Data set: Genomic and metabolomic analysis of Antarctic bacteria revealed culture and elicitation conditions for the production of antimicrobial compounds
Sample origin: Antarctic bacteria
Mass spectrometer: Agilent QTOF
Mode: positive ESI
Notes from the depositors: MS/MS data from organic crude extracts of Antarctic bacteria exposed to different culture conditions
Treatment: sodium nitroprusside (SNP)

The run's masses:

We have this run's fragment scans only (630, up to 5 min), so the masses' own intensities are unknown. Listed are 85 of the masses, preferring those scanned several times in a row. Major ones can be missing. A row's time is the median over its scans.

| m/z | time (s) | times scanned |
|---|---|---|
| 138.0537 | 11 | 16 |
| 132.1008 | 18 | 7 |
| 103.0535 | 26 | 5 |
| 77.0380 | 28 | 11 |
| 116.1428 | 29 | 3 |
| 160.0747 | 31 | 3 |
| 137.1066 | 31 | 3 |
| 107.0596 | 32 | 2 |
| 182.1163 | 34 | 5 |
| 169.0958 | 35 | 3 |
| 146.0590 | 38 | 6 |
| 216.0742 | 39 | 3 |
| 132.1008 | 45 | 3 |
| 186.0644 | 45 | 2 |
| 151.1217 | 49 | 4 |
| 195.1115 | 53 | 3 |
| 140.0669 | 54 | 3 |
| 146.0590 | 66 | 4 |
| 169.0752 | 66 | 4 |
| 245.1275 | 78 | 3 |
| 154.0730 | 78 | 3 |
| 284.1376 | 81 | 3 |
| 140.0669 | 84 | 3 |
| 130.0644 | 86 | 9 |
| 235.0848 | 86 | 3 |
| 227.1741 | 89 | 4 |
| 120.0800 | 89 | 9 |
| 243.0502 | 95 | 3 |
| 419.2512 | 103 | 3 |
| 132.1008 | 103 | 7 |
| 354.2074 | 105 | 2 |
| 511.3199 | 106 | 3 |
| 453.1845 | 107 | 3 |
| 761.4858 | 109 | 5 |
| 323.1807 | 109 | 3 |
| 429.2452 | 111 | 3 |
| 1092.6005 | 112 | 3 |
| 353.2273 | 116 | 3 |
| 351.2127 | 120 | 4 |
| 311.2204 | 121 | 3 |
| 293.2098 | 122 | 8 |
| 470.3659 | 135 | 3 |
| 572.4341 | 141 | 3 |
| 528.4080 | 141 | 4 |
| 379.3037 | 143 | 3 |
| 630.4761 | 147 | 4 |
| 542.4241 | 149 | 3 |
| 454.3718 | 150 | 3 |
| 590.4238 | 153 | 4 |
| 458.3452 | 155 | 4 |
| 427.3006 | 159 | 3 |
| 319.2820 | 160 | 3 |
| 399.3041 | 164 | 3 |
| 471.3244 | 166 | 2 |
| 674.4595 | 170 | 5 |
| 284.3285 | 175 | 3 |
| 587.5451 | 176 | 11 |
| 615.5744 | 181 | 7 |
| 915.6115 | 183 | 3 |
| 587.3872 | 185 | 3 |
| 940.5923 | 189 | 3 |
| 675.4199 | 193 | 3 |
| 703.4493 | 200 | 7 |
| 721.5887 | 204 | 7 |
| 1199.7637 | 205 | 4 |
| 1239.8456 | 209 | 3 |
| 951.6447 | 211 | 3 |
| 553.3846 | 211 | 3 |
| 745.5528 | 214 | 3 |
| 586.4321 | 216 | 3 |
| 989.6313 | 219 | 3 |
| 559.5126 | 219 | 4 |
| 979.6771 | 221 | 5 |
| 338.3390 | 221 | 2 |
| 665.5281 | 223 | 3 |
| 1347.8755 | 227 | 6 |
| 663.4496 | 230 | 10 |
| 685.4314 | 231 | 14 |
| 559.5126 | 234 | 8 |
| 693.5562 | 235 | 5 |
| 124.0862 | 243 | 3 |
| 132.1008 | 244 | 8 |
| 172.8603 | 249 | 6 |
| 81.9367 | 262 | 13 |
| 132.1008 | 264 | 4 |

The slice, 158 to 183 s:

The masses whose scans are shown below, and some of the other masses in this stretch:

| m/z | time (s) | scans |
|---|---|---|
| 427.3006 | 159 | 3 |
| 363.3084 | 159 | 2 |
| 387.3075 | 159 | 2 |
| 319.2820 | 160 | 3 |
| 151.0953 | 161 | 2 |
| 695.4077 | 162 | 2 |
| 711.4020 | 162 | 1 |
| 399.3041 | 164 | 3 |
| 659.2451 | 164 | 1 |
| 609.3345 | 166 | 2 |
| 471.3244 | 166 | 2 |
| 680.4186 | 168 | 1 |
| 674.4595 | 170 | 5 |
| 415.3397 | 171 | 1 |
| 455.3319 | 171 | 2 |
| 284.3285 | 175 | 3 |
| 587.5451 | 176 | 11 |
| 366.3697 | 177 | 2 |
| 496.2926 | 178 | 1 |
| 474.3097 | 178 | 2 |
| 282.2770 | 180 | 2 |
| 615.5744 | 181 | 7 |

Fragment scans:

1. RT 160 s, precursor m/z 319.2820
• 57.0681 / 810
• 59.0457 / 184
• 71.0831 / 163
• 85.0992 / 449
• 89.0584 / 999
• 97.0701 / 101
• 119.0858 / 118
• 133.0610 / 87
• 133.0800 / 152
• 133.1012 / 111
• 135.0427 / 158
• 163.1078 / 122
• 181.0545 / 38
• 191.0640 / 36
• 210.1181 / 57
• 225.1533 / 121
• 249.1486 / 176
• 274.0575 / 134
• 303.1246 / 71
Ion C18H39O4+, likely [M+H]+ of C18H38O4; structure open. This scan alone may not settle the call.
Ranked candidates for C18H38O4 [M+H]+: Triethylene Glycol Monododecyl Ether, CCCCCCCCCCCCOCCOCCOCCO 0.29; 2-[2-[2-(5-methylundecoxy)ethoxy]ethoxy]ethanol, CCCCCCC(C)CCCCOCCOCCOCCO 0.10; 2-[2-[2-(5-ethyldecoxy)ethoxy]ethoxy]ethanol, CCCCCC(CC)CCCCOCCOCCOCCO 0.08; 2-[2-[2-(6-methylundecoxy)ethoxy]ethoxy]ethanol, CCCCCC(C)CCCCCOCCOCCOCCO 0.03; something else 0.50
Fragment ions: m/z 133.1012 C10H13+; m/z 119.0858 C9H11+; m/z 57.0681 C4H9+

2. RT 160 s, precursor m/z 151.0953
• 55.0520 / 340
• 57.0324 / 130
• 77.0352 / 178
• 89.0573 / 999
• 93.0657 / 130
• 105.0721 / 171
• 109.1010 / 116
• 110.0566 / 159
Best ion formula, uncertain: C6H15O4+. Some main peaks are unassigned, so the spectrum may be mixed.

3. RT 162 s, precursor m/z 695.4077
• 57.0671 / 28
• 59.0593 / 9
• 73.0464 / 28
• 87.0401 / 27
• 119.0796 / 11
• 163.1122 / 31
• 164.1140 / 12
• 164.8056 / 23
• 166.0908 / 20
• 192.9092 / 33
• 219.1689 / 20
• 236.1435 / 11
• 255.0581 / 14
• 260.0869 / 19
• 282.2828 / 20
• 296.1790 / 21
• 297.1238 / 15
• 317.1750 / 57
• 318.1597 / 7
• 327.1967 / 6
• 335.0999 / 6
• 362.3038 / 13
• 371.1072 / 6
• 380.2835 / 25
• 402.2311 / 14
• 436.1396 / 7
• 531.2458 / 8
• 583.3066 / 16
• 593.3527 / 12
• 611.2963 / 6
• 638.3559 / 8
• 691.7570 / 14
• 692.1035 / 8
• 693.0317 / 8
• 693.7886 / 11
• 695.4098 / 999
Low-mass fragments fit 119.0796 C4H11N2O2+, 59.0593 C2H7N2+. No confident formula. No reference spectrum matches.

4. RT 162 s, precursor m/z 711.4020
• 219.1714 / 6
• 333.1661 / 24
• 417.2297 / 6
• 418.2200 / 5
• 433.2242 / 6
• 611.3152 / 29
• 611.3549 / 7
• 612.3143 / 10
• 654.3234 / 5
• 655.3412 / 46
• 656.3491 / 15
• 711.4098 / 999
Precursor loses C4H8 to 655.3412. Formula candidates: C36H59N2O12+, score 0.08. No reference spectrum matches.

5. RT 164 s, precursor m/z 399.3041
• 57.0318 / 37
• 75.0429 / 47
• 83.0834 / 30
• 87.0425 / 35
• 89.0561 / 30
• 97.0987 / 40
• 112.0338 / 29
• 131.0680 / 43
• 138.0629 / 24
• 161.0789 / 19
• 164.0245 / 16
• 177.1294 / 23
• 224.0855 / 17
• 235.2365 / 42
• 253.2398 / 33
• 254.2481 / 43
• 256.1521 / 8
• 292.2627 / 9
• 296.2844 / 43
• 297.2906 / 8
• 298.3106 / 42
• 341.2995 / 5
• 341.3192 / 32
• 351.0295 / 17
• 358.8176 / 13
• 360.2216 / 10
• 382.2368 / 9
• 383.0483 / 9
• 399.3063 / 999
Low-mass fragments fit 87.0425 C4H7O2+, 75.0429 C3H7O2+, 57.0318 C3H5O+. No confident formula. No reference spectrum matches.

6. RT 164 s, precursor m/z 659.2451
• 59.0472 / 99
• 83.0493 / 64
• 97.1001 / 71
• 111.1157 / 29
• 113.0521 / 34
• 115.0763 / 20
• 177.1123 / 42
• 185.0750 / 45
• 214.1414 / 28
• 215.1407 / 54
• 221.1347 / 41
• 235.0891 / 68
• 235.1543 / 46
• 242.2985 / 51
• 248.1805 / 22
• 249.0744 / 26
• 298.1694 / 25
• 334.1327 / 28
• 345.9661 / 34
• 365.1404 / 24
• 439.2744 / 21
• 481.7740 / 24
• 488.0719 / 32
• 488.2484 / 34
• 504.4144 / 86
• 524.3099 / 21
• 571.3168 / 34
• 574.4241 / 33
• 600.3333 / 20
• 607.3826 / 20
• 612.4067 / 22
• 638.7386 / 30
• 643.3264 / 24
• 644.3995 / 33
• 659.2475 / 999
Low-mass fragments fit 115.0763 C6H11O2+, 111.1157 C8H15+, 97.1001 C7H13+. No confident formula. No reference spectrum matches.

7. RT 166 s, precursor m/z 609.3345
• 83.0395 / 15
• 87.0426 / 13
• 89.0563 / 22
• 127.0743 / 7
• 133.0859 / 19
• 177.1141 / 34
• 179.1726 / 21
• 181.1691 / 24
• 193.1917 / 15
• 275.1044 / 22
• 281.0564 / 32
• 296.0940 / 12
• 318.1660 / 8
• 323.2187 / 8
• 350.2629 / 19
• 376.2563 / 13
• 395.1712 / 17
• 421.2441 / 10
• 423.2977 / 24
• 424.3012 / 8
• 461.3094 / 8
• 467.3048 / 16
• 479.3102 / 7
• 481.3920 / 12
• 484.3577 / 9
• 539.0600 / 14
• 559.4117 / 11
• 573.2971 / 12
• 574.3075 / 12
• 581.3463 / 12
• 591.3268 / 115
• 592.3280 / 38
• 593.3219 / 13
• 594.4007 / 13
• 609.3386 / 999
Precursor loses H2O to 591.3268. Low-mass fragments fit 87.0426 C4H7O2+. Formula candidates: C31H49N2O10+, score 0.22. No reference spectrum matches.

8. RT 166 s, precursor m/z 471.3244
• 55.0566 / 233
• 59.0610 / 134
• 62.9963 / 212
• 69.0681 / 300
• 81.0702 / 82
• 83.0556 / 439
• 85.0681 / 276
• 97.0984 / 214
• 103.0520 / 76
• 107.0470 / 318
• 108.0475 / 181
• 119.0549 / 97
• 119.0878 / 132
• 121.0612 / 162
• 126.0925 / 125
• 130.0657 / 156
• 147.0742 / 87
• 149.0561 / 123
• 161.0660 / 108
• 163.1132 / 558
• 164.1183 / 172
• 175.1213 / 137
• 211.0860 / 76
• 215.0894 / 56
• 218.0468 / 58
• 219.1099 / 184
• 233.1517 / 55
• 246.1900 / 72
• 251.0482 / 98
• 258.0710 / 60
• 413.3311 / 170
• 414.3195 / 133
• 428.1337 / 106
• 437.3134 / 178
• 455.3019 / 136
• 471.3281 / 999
Low-mass fragments fit 126.0925 C7H12NO+, 81.0702 C6H9+, 69.0681 C5H9+, 59.0610 C2H7N2+. No confident formula. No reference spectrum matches.

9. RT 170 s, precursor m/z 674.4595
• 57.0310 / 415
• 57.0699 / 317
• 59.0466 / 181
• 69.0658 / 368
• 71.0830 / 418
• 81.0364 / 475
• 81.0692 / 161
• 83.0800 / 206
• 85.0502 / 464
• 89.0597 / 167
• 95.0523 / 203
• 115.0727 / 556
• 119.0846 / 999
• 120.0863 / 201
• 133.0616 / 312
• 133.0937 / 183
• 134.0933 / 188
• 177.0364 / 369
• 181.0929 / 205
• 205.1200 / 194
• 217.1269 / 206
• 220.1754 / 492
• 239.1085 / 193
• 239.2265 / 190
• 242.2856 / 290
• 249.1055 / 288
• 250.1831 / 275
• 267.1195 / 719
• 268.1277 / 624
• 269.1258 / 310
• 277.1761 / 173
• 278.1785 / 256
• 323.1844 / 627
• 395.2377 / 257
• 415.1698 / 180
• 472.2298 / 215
Ion formula C39H64NO8+; adduct and structure open. This scan alone may not settle the call.

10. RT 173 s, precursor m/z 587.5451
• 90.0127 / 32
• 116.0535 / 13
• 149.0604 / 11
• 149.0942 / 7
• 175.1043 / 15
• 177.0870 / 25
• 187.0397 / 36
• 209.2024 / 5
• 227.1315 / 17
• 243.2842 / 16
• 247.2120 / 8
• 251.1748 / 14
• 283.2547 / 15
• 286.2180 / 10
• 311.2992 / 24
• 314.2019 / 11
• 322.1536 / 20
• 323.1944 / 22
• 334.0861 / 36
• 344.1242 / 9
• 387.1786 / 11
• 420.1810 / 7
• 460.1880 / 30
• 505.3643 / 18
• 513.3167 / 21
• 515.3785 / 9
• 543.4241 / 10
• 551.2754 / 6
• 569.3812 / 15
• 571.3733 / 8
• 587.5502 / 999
Ion formula C36H72N2NaO2+; adduct and structure open. Another ion of the same compound would help confirm this.

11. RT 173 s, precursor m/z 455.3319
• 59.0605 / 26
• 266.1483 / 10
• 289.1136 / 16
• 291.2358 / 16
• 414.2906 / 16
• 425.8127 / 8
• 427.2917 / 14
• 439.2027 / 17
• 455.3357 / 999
Best ion formula, uncertain: C24H48NaO6+. This scan alone may not settle the call.

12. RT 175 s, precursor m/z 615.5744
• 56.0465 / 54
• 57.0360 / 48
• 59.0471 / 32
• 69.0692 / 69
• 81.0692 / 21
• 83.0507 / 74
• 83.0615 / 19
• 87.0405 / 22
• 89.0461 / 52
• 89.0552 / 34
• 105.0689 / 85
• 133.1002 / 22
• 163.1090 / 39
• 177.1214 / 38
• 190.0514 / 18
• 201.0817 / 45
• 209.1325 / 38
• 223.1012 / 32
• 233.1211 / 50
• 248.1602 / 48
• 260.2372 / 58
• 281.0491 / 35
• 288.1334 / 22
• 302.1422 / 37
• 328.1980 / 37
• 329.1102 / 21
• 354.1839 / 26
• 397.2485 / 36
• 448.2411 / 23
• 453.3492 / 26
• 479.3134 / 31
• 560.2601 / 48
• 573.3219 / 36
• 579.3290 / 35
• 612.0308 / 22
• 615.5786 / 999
Low-mass fragments fit 83.0615 C4H7N2+, 69.0692 C5H9+. No confident formula. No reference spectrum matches.

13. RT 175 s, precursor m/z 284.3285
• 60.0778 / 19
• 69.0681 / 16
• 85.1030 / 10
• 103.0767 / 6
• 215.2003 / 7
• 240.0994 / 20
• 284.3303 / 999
Best ion formula, uncertain: C19H42N+.

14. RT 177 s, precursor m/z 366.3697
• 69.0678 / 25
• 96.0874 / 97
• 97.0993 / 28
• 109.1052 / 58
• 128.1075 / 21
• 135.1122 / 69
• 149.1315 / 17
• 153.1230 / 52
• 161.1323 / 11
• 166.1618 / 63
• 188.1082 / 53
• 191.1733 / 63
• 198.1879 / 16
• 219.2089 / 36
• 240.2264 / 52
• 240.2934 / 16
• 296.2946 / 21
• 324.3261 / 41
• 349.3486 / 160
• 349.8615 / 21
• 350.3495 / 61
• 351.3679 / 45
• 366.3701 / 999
Low-mass fragments fit 161.1323 C12H17+, 97.0993 C7H13+. No confident formula. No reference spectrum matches.

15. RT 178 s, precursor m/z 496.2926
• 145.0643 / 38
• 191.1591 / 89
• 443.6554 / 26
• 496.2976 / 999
Best ion formula, uncertain: C28H44NNaO3P+. Another ion of the same compound would help confirm this.

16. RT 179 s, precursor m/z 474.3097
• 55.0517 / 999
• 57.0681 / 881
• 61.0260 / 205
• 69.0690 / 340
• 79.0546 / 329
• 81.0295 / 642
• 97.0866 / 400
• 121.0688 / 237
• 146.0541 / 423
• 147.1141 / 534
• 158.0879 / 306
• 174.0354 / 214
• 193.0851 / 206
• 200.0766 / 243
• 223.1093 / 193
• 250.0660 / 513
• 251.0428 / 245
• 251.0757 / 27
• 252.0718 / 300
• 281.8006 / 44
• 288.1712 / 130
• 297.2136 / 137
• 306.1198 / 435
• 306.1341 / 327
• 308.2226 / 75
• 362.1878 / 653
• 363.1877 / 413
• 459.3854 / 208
Best ion formula, uncertain: C28H45NO3P+. This scan alone may not settle the call. Some main peaks are unassigned, so the spectrum may be mixed.

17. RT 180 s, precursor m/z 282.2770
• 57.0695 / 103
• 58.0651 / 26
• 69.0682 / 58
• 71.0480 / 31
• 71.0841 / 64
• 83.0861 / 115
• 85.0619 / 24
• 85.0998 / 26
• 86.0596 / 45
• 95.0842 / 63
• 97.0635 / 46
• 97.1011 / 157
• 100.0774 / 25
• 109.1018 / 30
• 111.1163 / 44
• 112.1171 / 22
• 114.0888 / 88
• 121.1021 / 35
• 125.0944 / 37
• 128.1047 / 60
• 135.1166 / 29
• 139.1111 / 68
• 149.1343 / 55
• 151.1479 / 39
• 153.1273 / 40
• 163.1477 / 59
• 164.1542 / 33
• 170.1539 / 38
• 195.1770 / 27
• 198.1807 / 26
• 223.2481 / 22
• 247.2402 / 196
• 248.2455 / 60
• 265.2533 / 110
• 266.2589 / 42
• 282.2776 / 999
A weak lead: FA 18:1 amide, C18H35NO, [M+H]+.
Fragment ions: m/z 282.2776 C18H36NO+ (precursor); m/z 265.2533 C18H33O+ (loss of NH3); m/z 247.2402 C18H31+ (loss of H2O + NH3); m/z 170.1539 C10H20NO+ (loss of C8H16); m/z 153.1273 C10H17O+ (loss of C8H19N); m/z 151.1479 C11H19+ (loss of C7H17NO); m/z 139.1111 C9H15O+ (loss of C9H21N); m/z 135.1166 C10H15+; m/z 125.0944 C8H13O+ (loss of C10H23N); m/z 121.1021 C9H13+; m/z 111.1163 C8H15+ (loss of C10H21NO); m/z 109.1018 C8H13+ (loss of C10H23NO); m/z 97.1011 C7H13+ (loss of C11H23NO); m/z 97.0635 C6H9O+ (loss of C12H27N); m/z 95.0842 C7H11+ (loss of C11H25NO); m/z 86.0596 C4H8NO+ (loss of C14H28); m/z 85.0998 C6H13+ (loss of C12H23NO); m/z 83.0861 C6H11+ (loss of C12H25NO); m/z 71.0841 C5H11+; m/z 71.0480 C4H7O+; m/z 69.0682 C5H9+; m/z 58.0651 C3H8N+; m/z 57.0695 C4H9+

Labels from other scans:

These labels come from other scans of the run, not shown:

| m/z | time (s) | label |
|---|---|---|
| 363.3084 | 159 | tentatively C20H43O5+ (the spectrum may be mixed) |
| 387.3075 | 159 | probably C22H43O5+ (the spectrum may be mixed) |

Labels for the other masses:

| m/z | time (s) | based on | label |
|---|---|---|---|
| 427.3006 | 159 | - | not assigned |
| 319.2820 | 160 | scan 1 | probably C18H38O4 [M+H]+ |
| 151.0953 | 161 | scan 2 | tentatively C6H15O4+ (the spectrum may be mixed) |
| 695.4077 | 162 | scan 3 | not assigned |
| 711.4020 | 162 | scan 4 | not assigned |
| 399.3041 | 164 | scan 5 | not assigned |
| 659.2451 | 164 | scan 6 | not assigned |
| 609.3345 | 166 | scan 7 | not assigned |
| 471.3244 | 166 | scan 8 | not assigned |
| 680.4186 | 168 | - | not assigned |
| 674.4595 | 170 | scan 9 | probably C39H64NO8+ |
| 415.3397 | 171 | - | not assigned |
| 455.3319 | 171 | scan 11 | tentatively C24H48NaO6+ |
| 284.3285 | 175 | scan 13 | tentatively C19H42N+ |
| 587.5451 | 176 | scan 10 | probably C36H72N2NaO2+ |
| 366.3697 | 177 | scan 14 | not assigned |
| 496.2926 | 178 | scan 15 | tentatively C28H44NNaO3P+ |
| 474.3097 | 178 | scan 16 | tentatively C28H45NO3P+ (the spectrum may be mixed) |
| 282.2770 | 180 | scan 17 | tentatively FA 18:1 amide, C18H35NO [M+H]+, usually a lab contaminant |
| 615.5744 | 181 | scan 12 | not assigned |